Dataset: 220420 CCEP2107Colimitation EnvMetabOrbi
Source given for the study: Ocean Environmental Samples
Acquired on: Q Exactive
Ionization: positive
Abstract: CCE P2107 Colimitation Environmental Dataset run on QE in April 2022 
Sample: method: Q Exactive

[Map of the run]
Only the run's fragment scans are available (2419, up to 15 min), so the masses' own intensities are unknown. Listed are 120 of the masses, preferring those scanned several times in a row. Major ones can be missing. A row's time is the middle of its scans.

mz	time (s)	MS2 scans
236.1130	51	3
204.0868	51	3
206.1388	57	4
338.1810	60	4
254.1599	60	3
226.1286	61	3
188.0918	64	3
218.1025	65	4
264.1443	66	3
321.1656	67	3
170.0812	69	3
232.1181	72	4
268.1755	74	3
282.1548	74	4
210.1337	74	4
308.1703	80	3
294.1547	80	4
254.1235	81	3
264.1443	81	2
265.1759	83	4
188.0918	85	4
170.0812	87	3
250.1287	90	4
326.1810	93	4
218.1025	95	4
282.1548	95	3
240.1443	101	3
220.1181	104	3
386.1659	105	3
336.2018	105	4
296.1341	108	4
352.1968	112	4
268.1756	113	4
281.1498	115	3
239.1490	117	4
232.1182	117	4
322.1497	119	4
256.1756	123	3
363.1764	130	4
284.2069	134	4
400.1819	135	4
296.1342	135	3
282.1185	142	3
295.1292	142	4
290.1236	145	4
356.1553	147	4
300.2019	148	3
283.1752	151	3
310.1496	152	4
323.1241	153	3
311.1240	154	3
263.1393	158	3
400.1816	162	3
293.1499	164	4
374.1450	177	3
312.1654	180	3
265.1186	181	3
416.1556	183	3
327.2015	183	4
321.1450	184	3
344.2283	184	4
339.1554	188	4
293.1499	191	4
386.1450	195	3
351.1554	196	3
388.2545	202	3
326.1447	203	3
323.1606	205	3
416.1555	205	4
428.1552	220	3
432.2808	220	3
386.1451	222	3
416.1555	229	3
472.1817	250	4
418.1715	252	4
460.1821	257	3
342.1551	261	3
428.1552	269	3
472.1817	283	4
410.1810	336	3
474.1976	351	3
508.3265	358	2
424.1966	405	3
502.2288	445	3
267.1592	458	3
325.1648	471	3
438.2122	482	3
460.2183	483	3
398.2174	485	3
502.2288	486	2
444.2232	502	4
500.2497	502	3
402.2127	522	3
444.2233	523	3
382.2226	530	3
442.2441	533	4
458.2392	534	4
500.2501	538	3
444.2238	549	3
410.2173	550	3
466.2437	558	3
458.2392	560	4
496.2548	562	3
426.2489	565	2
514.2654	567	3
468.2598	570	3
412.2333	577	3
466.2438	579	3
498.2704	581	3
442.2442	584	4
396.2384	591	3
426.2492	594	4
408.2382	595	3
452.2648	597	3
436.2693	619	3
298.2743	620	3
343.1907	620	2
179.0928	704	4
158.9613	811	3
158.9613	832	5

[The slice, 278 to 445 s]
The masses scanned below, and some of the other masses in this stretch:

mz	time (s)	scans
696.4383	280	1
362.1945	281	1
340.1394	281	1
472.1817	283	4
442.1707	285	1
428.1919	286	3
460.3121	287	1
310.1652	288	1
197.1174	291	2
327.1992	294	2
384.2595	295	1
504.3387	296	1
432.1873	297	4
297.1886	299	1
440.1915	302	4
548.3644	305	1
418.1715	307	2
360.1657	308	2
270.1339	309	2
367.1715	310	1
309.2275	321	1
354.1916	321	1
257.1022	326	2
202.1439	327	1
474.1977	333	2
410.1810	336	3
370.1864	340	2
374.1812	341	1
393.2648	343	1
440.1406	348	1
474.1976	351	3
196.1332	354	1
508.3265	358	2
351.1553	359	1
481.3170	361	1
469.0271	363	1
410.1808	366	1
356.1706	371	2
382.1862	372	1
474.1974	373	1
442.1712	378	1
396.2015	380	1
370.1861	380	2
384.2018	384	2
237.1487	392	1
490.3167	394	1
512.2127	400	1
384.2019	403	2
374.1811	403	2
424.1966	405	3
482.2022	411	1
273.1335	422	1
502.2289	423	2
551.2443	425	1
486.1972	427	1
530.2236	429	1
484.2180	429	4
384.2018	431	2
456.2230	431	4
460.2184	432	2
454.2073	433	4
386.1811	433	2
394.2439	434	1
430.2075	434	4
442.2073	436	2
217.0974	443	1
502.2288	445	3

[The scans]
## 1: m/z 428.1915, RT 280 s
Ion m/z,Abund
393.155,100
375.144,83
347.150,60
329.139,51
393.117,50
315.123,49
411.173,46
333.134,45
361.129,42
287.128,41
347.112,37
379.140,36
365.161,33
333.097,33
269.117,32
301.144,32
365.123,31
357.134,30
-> C20H30NO9+; most likely C20H26O9 as [M+NH4]+. No structure assigned. Confidence 0.99.
Peaks: m/z 269.117 C17H17O3+; m/z 287.128 C17H19O4+; m/z 301.144 C18H21O4+; m/z 315.123 C18H19O5+; m/z 329.139 C19H21O5+; m/z 333.097 C17H17O7+; m/z 333.134 C18H21O6+; m/z 347.112 C18H19O7+; m/z 347.150 C19H23O6+; m/z 357.134 C20H21O6+; m/z 361.129 C19H21O7+; m/z 365.123 C18H21O8+; m/z 365.161 C19H25O7+ loss of CH5NO2; m/z 375.144 C20H23O7+ loss of 2 H2O + NH3; m/z 379.140 C19H23O8+; m/z 393.155 C20H25O8+ loss of H2O + NH3

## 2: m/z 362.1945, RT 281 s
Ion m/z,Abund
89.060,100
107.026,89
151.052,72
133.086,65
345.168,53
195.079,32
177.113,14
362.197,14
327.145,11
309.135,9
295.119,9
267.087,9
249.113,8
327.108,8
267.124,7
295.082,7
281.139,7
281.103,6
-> C14H33ClNO7+; most likely C14H29ClO7 as [M+NH4]+. No structure assigned. Confidence 0.91.
Ranked candidates for C14H29ClO7 [M+NH4]+: OCCOCCOCCOCCOCCOCCOCCCl: 0.43; not listed: 0.57
Peaks: m/z 89.060 C4H9O2+; m/z 107.026 C4H8ClO+; m/z 133.086 C6H13O3+; m/z 151.052 C6H12ClO2+; m/z 177.113 C8H17O4+; m/z 195.079 C8H16ClO3+; m/z 345.168 C14H30ClO7+ loss of NH3; m/z 362.197 precursor

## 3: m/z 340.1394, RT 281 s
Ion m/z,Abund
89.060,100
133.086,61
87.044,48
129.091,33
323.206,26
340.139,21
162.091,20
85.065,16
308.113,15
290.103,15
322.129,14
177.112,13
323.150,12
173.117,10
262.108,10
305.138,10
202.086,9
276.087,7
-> The ion is C16H22NO7+. Confidence 0.98.
Peaks: m/z 85.065 C5H9O+; m/z 87.044 C4H7O2+; m/z 89.060 C4H9O2+; m/z 129.091 C7H13O2+; m/z 133.086 C6H13O3+; m/z 162.091 C10H12NO+; m/z 173.117 C9H17O3+; m/z 177.112 C8H17O4+; m/z 202.086 C12H12NO2+; m/z 262.108 C14H16NO4+ loss of C2H6O3; m/z 276.087 C14H14NO5+; m/z 290.103 C15H16NO5+; m/z 308.113 C15H18NO6+ loss of CH4O; m/z 322.129 C16H20NO6+ loss of H2O; m/z 340.139 precursor

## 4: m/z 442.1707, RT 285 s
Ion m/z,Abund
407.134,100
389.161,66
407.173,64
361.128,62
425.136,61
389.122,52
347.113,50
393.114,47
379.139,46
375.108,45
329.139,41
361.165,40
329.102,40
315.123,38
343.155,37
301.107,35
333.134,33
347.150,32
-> C20H28NO10+; most likely C20H24O10 as [M+NH4]+. No structure assigned. Confidence 0.97.
Peaks: m/z 301.107 C17H17O5+; m/z 315.123 C18H19O5+; m/z 329.102 C18H17O6+; m/z 329.139 C19H21O5+; m/z 333.134 C18H21O6+; m/z 347.113 C18H19O7+; m/z 347.150 C19H23O6+ loss of CH5NO4; m/z 361.128 C19H21O7+; m/z 375.108 C19H19O8+; m/z 379.139 C19H23O8+ loss of CH5NO2; m/z 407.134 C20H23O9+ loss of H2O + NH3

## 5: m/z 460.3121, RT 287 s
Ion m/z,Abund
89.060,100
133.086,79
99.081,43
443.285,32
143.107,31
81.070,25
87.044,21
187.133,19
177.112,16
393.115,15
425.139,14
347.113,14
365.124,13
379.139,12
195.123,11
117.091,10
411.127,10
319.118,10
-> C20H46NO10+; most likely C20H42O10 as [M+NH4]+. No structure assigned. Confidence 0.95.
Peaks: m/z 81.070 C6H9+; m/z 87.044 C4H7O2+; m/z 89.060 C4H9O2+; m/z 99.081 C6H11O+; m/z 117.091 C6H13O2+; m/z 133.086 C6H13O3+; m/z 143.107 C8H15O2+; m/z 177.112 C8H17O4+; m/z 187.133 C10H19O3+; m/z 195.123 C8H19O5+; m/z 443.285 C20H43O10+ loss of NH3

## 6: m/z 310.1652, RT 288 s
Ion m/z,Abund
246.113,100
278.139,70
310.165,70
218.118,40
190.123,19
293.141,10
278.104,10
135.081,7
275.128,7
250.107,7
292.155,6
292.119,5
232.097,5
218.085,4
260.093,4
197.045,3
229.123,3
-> The ion is C16H24NO5+. Confidence 1.00.
Peaks: m/z 135.081 C9H11O+; m/z 190.123 C12H16NO+; m/z 218.118 C13H16NO2+ loss of C3H8O3; m/z 232.097 C13H14NO3+; m/z 246.113 C14H16NO3+; m/z 250.107 C13H16NO4+ loss of C3H8O; m/z 275.128 C16H19O4+ loss of H2O + NH3; m/z 278.139 C15H20NO4+ loss of CH4O; m/z 292.155 C16H22NO4+ loss of H2O; m/z 310.165 precursor

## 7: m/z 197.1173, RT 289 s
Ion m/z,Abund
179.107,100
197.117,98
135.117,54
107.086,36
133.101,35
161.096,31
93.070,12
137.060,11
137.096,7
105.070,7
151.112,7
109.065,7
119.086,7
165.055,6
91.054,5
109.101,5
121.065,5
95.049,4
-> Putatively Loliolide (C11H16O3, [M+H]+): CC1(C)CC(O)CC2(C)OC(=O)C=C12. Class: Organoheterocyclic compounds > Benzofurans.
Peaks: m/z 91.054 C7H7+; m/z 93.070 C7H9+; m/z 95.049 C6H7O+; m/z 105.070 C8H9+ loss of C3H8O3; m/z 107.086 C8H11+ loss of C3H6O3; m/z 109.065 C7H9O+ loss of C4H8O2; m/z 109.101 C8H13+ loss of C3H4O3; m/z 119.086 C9H11+ loss of C2H6O3; m/z 121.065 C8H9O+ loss of C3H8O2; m/z 133.101 C10H13+ loss of CH2O2 + H2O; m/z 135.117 C10H15+ loss of CH2O3; m/z 137.060 C8H9O2+ loss of C3H8O; m/z 137.096 C9H13O+ loss of C2H4O2; m/z 151.112 C10H15O+ loss of CH2O2; m/z 161.096 C11H13O+ loss of 2 H2O; m/z 179.107 C11H15O2+ loss of H2O; m/z 197.117 precursor

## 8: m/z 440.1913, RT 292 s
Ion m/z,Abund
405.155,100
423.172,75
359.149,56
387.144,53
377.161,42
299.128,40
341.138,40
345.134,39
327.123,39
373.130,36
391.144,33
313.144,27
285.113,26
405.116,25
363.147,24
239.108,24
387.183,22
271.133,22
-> C21H30NO9+; most likely C21H26O9 as [M+NH4]+. No structure assigned. Confidence 0.94.
Peaks: m/z 239.108 C16H15O2+; m/z 271.133 C17H19O3+; m/z 299.128 C18H19O4+; m/z 313.144 C19H21O4+; m/z 327.123 C19H19O5+; m/z 341.138 C20H21O5+; m/z 345.134 C19H21O6+; m/z 359.149 C20H23O6+; m/z 377.161 C20H25O7+ loss of CH5NO2; m/z 387.144 C21H23O7+ loss of 2 H2O + NH3; m/z 405.155 C21H25O8+ loss of H2O + NH3

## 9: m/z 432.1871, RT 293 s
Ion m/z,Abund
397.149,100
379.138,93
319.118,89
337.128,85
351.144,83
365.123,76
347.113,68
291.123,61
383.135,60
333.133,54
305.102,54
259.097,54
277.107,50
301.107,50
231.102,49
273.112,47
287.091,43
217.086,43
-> C19H30NO10+; most likely C19H26O10 as [M+NH4]+. No structure assigned. Confidence 0.94.
Peaks: m/z 217.086 C13H13O3+; m/z 231.102 C14H15O3+; m/z 273.112 C16H17O4+; m/z 287.091 C16H15O5+; m/z 291.123 C16H19O5+; m/z 301.107 C17H17O5+; m/z 305.102 C16H17O6+; m/z 319.118 C17H19O6+; m/z 333.133 C18H21O6+; m/z 337.128 C17H21O7+; m/z 347.113 C18H19O7+; m/z 351.144 C18H23O7+; m/z 365.123 C18H21O8+; m/z 379.138 C19H23O8+ loss of 2 H2O + NH3; m/z 397.149 C19H25O9+ loss of H2O + NH3

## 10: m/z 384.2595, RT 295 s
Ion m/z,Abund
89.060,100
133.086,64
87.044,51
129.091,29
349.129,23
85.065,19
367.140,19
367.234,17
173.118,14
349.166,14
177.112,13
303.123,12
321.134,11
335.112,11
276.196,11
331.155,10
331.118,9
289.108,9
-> C17H38NO8+; most likely C17H34O8 as [M+NH4]+. No structure assigned. Confidence 0.99. Class: Organooxygen compounds.
Ranked candidates for C17H34O8 [M+NH4]+: C=CCOCCOCCOCCOCCOCCOCCOCCO: 0.45; C=C(C)OCCOCCOCCOCCOCCOCCOCCO: 0.03; not listed: 0.52
Peaks: m/z 85.065 C5H9O+; m/z 87.044 C4H7O2+; m/z 89.060 C4H9O2+; m/z 129.091 C7H13O2+; m/z 133.086 C6H13O3+; m/z 173.118 C9H17O3+; m/z 177.112 C8H17O4+; m/z 367.234 C17H35O8+ loss of NH3

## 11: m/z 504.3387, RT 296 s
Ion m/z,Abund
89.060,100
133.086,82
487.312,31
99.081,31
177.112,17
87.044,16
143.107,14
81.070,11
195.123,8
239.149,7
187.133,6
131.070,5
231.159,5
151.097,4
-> C22H50NO11+; most likely C22H46O11 as [M+NH4]+. No structure assigned. Confidence 0.99. Class: Organooxygen compounds.
Peaks: m/z 81.070 C6H9+; m/z 87.044 C4H7O2+; m/z 89.060 C4H9O2+; m/z 99.081 C6H11O+; m/z 131.070 C6H11O3+; m/z 133.086 C6H13O3+; m/z 143.107 C8H15O2+; m/z 177.112 C8H17O4+; m/z 187.133 C10H19O3+; m/z 195.123 C8H19O5+; m/z 231.159 C12H23O4+; m/z 239.149 C10H23O6+; m/z 487.312 C22H47O11+ loss of NH3

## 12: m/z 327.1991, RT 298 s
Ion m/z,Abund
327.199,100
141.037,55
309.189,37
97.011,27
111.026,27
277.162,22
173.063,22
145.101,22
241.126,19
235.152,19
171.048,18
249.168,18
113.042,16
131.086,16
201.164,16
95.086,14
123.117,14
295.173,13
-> The ion is C18H31O3S+. Confidence 0.95.
Peaks: m/z 95.086 C7H11+; m/z 97.011 C5H5S+; m/z 111.026 C6H7S+; m/z 113.042 C6H9S+; m/z 123.117 C9H15+; m/z 131.086 C10H11+; m/z 141.037 C7H9OS+; m/z 145.101 C11H13+; m/z 171.048 C8H11O2S+; m/z 173.063 C8H13O2S+; m/z 201.164 C15H21+; m/z 235.152 C15H23S+ loss of C3H8O3; m/z 241.126 C13H21O2S+ loss of C5H10O; m/z 249.168 C16H25S+ loss of C2H6O3; m/z 277.162 C17H25OS+; m/z 295.173 C17H27O2S+ loss of CH4O; m/z 309.189 C18H29O2S+ loss of H2O; m/z 327.199 precursor

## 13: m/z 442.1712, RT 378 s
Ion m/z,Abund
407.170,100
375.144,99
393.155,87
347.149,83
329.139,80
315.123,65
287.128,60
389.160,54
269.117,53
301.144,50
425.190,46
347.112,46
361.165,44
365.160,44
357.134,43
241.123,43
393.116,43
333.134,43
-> C20H28NO10+; most likely C20H24O10 as [M+NH4]+. No structure assigned. Confidence 0.98.
Peaks: m/z 241.123 C16H17O2+; m/z 269.117 C17H17O3+; m/z 287.128 C17H19O4+; m/z 301.144 C18H21O4+; m/z 315.123 C18H19O5+; m/z 329.139 C19H21O5+; m/z 333.134 C18H21O6+; m/z 347.112 C18H19O7+; m/z 347.149 C19H23O6+ loss of CH5NO4; m/z 365.160 C19H25O7+ loss of CH3NO3

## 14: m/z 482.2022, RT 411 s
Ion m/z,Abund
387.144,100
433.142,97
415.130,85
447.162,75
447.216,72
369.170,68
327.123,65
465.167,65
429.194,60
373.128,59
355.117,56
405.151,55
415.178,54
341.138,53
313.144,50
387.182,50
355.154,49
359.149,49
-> C23H32NO10+; most likely C23H28O10 as [M+NH4]+. No structure assigned.

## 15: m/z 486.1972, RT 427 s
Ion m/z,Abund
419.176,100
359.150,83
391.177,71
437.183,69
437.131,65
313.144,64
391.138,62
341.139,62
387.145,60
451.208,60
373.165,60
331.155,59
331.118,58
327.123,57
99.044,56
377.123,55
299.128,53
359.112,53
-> Best ion formula, uncertain: C22H32NO11+.

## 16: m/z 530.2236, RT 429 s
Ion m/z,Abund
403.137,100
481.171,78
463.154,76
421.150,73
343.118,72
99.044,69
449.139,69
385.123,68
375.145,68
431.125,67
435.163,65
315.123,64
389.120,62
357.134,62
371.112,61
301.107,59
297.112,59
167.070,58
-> Best ion formula, uncertain: C24H36NO12+.

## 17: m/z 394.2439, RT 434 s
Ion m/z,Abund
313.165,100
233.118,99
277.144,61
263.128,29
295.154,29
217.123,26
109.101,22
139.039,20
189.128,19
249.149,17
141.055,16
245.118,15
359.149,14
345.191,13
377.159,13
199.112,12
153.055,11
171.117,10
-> Best ion formula, uncertain: C18H36NO8+. Another ion of the same compound would help confirm this. Confidence 0.87.
Peaks: m/z 109.101 C8H13+; m/z 139.039 C7H7O3+; m/z 141.055 C7H9O3+; m/z 153.055 C8H9O3+; m/z 171.117 C13H15+; m/z 189.128 C13H17O+; m/z 199.112 C14H15O+; m/z 249.149 C15H21O3+; m/z 263.128 C15H19O4+; m/z 277.144 C16H21O4+; m/z 295.154 C16H23O5+; m/z 313.165 C16H25O6+; m/z 345.191 C17H29O7+

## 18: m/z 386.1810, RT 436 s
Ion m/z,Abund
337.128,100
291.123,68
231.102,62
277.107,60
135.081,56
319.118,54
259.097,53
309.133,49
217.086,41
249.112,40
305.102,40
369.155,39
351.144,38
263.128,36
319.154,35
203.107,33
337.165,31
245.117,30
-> C18H28NO8+; most likely C18H24O8 as [M+NH4]+. No structure assigned. Confidence 0.99.
Peaks: m/z 135.081 C9H11O+; m/z 203.107 C13H15O2+; m/z 245.117 C15H17O3+; m/z 249.112 C14H17O4+; m/z 259.097 C15H15O4+; m/z 263.128 C15H19O4+; m/z 277.107 C15H17O5+; m/z 291.123 C16H19O5+; m/z 305.102 C16H17O6+; m/z 309.133 C16H21O6+ loss of C2H7NO2; m/z 319.118 C17H19O6+; m/z 337.128 C17H21O7+; m/z 351.144 C18H23O7+ loss of H2O + NH3; m/z 369.155 C18H25O8+ loss of NH3

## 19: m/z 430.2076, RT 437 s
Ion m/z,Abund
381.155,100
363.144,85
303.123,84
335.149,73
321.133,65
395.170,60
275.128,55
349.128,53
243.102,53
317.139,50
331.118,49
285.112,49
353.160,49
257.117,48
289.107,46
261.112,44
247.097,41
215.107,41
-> C20H32NO9+; most likely C20H28O9 as [M+NH4]+. No structure assigned. Confidence 0.99.
Peaks: m/z 215.107 C14H15O2+; m/z 285.112 C17H17O4+; m/z 303.123 C17H19O5+; m/z 317.139 C18H21O5+; m/z 321.133 C17H21O6+; m/z 331.118 C18H19O6+; m/z 335.149 C18H23O6+; m/z 349.128 C18H21O7+; m/z 353.160 C18H25O7+ loss of C2H7NO2; m/z 363.144 C19H23O7+; m/z 381.155 C19H25O8+; m/z 395.170 C20H27O8+ loss of H2O + NH3

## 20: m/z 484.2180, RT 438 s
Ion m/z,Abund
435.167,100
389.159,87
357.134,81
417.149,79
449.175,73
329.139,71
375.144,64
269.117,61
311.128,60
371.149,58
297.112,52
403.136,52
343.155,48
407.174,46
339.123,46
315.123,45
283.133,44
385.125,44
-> C23H34NO10+; most likely C23H30O10 as [M+NH4]+. No structure assigned. Confidence 0.95.
Peaks: m/z 339.123 C20H19O5+; m/z 343.155 C20H23O5+; m/z 357.134 C20H21O6+; m/z 371.149 C21H23O6+; m/z 375.144 C20H23O7+; m/z 389.159 C21H25O7+; m/z 435.167 C22H27O9+

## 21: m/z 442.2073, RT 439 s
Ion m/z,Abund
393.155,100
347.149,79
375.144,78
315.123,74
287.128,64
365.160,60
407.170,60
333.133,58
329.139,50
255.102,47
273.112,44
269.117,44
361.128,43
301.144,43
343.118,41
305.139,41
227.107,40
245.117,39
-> C21H32NO9+; most likely C21H28O9 as [M+NH4]+. No structure assigned. Confidence 0.97.
Peaks: m/z 227.107 C15H15O2+; m/z 245.117 C15H17O3+; m/z 301.144 C18H21O4+; m/z 305.139 C17H21O5+; m/z 315.123 C18H19O5+; m/z 329.139 C19H21O5+; m/z 333.133 C18H21O6+; m/z 343.118 C19H19O6+; m/z 347.149 C19H23O6+; m/z 361.128 C19H21O7+; m/z 365.160 C19H25O7+ loss of C2H7NO2; m/z 375.144 C20H23O7+; m/z 393.155 C20H25O8+; m/z 407.170 C21H27O8+ loss of H2O + NH3

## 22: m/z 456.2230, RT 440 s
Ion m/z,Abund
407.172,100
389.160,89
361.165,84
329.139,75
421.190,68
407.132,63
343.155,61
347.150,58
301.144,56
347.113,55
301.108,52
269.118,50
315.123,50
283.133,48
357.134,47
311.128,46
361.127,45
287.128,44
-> C22H34NO9+; most likely C22H30O9 as [M+NH4]+. No structure assigned. Confidence 0.98.
Peaks: m/z 311.128 C19H19O4+; m/z 329.139 C19H21O5+; m/z 343.155 C20H23O5+; m/z 347.150 C19H23O6+; m/z 357.134 C20H21O6+; m/z 361.165 C20H25O6+; m/z 389.160 C21H25O7+; m/z 407.172 C21H27O8+

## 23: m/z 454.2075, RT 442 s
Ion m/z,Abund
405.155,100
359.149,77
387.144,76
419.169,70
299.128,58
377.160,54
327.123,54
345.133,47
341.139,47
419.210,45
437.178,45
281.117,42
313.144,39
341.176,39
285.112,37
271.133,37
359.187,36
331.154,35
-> C22H32NO9+; most likely C22H28O9 as [M+NH4]+. No structure assigned. Confidence 0.99.
Peaks: m/z 271.133 C17H19O3+; m/z 313.144 C19H21O4+; m/z 327.123 C19H19O5+; m/z 331.154 C19H23O5+; m/z 341.139 C20H21O5+; m/z 341.176 C21H25O4+; m/z 345.133 C19H21O6+; m/z 359.149 C20H23O6+; m/z 359.187 C21H27O5+ loss of CH5NO4; m/z 377.160 C20H25O7+ loss of C2H7NO2; m/z 387.144 C21H23O7+; m/z 405.155 C21H25O8+; m/z 419.169 C22H27O8+ loss of H2O + NH3

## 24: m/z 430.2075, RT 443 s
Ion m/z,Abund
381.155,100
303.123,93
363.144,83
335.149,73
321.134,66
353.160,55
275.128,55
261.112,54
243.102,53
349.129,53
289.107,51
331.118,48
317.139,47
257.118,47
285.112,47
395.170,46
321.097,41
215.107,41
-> C20H32NO9+; most likely C20H28O9 as [M+NH4]+. No structure assigned. Confidence 0.99.
Peaks: m/z 215.107 C14H15O2+; m/z 285.112 C17H17O4+; m/z 303.123 C17H19O5+; m/z 317.139 C18H21O5+; m/z 321.134 C17H21O6+; m/z 331.118 C18H19O6+; m/z 335.149 C18H23O6+; m/z 349.129 C18H21O7+; m/z 353.160 C18H25O7+ loss of C2H7NO2; m/z 363.144 C19H23O7+; m/z 381.155 C19H25O8+; m/z 395.170 C20H27O8+ loss of H2O + NH3

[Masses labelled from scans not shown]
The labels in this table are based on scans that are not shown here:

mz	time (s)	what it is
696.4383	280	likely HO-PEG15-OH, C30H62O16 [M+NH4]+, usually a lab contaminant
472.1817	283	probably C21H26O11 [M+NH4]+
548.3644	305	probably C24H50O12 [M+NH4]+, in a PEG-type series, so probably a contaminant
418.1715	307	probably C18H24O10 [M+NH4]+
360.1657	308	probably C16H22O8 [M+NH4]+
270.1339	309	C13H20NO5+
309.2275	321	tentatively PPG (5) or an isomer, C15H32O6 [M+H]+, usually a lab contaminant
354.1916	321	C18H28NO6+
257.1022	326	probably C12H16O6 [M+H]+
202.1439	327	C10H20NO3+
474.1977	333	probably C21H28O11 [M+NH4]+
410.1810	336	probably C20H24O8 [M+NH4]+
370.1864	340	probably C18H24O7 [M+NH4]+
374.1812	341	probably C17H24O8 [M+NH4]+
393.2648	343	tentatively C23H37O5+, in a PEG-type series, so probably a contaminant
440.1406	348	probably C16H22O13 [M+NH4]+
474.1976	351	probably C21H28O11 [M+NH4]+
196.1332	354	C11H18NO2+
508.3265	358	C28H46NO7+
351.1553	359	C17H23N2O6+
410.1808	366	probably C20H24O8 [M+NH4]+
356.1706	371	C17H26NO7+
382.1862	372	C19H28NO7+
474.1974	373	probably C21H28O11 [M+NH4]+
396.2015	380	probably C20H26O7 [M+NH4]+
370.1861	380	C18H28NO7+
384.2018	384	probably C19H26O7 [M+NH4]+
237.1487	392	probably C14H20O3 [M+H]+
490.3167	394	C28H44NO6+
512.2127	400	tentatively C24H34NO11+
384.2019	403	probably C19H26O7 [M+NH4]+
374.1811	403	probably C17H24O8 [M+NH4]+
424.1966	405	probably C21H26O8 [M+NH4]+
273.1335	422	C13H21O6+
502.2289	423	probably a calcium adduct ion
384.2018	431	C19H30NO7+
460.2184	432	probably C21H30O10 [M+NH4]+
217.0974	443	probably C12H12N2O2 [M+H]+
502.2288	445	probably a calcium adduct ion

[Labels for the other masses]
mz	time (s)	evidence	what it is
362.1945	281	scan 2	probably C14H29ClO7 [M+NH4]+
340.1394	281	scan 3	C16H22NO7+
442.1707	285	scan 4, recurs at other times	probably C20H24O10 [M+NH4]+ (perhaps background, or a peak's tail)
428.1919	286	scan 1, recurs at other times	probably C20H26O9 [M+NH4]+ (perhaps background, or a peak's tail)
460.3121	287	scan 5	probably C20H42O10 [M+NH4]+, in a PEG-type series, so probably a contaminant
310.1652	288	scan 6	C16H24NO5+
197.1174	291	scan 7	putatively Loliolide, C11H16O3 [M+H]+
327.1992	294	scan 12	C18H31O3S+
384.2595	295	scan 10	probably C17H34O8 [M+NH4]+
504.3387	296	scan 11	probably C22H46O11 [M+NH4]+, in a PEG-type series, so probably a contaminant
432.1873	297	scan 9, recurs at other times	probably C19H26O10 [M+NH4]+ (perhaps background, or a peak's tail)
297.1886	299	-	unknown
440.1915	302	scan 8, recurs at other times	probably C21H26O9 [M+NH4]+ (perhaps background, or a peak's tail)
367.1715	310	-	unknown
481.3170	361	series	likely an ethoxylated polymer, one of a series 44.026 Da apart in neutral mass
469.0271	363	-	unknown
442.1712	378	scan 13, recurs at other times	probably C20H24O10 [M+NH4]+ (perhaps background, or a peak's tail)
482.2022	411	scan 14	probably C23H28O10 [M+NH4]+
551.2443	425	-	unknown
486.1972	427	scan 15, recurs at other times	tentatively C22H32NO11+ (perhaps background, or a peak's tail)
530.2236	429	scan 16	tentatively C24H36NO12+
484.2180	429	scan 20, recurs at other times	probably C23H30O10 [M+NH4]+ (perhaps background, or a peak's tail)
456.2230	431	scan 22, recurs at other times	probably C22H30O9 [M+NH4]+ (perhaps background, or a peak's tail)
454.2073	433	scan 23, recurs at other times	probably C22H28O9 [M+NH4]+ (perhaps background, or a peak's tail)
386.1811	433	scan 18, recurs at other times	probably C18H24O8 [M+NH4]+ (perhaps background, or a peak's tail)
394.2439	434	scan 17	tentatively C18H36NO8+
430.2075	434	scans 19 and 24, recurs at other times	probably C20H28O9 [M+NH4]+ (perhaps background, or a peak's tail)
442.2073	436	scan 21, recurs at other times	probably C21H28O9 [M+NH4]+ (perhaps background, or a peak's tail)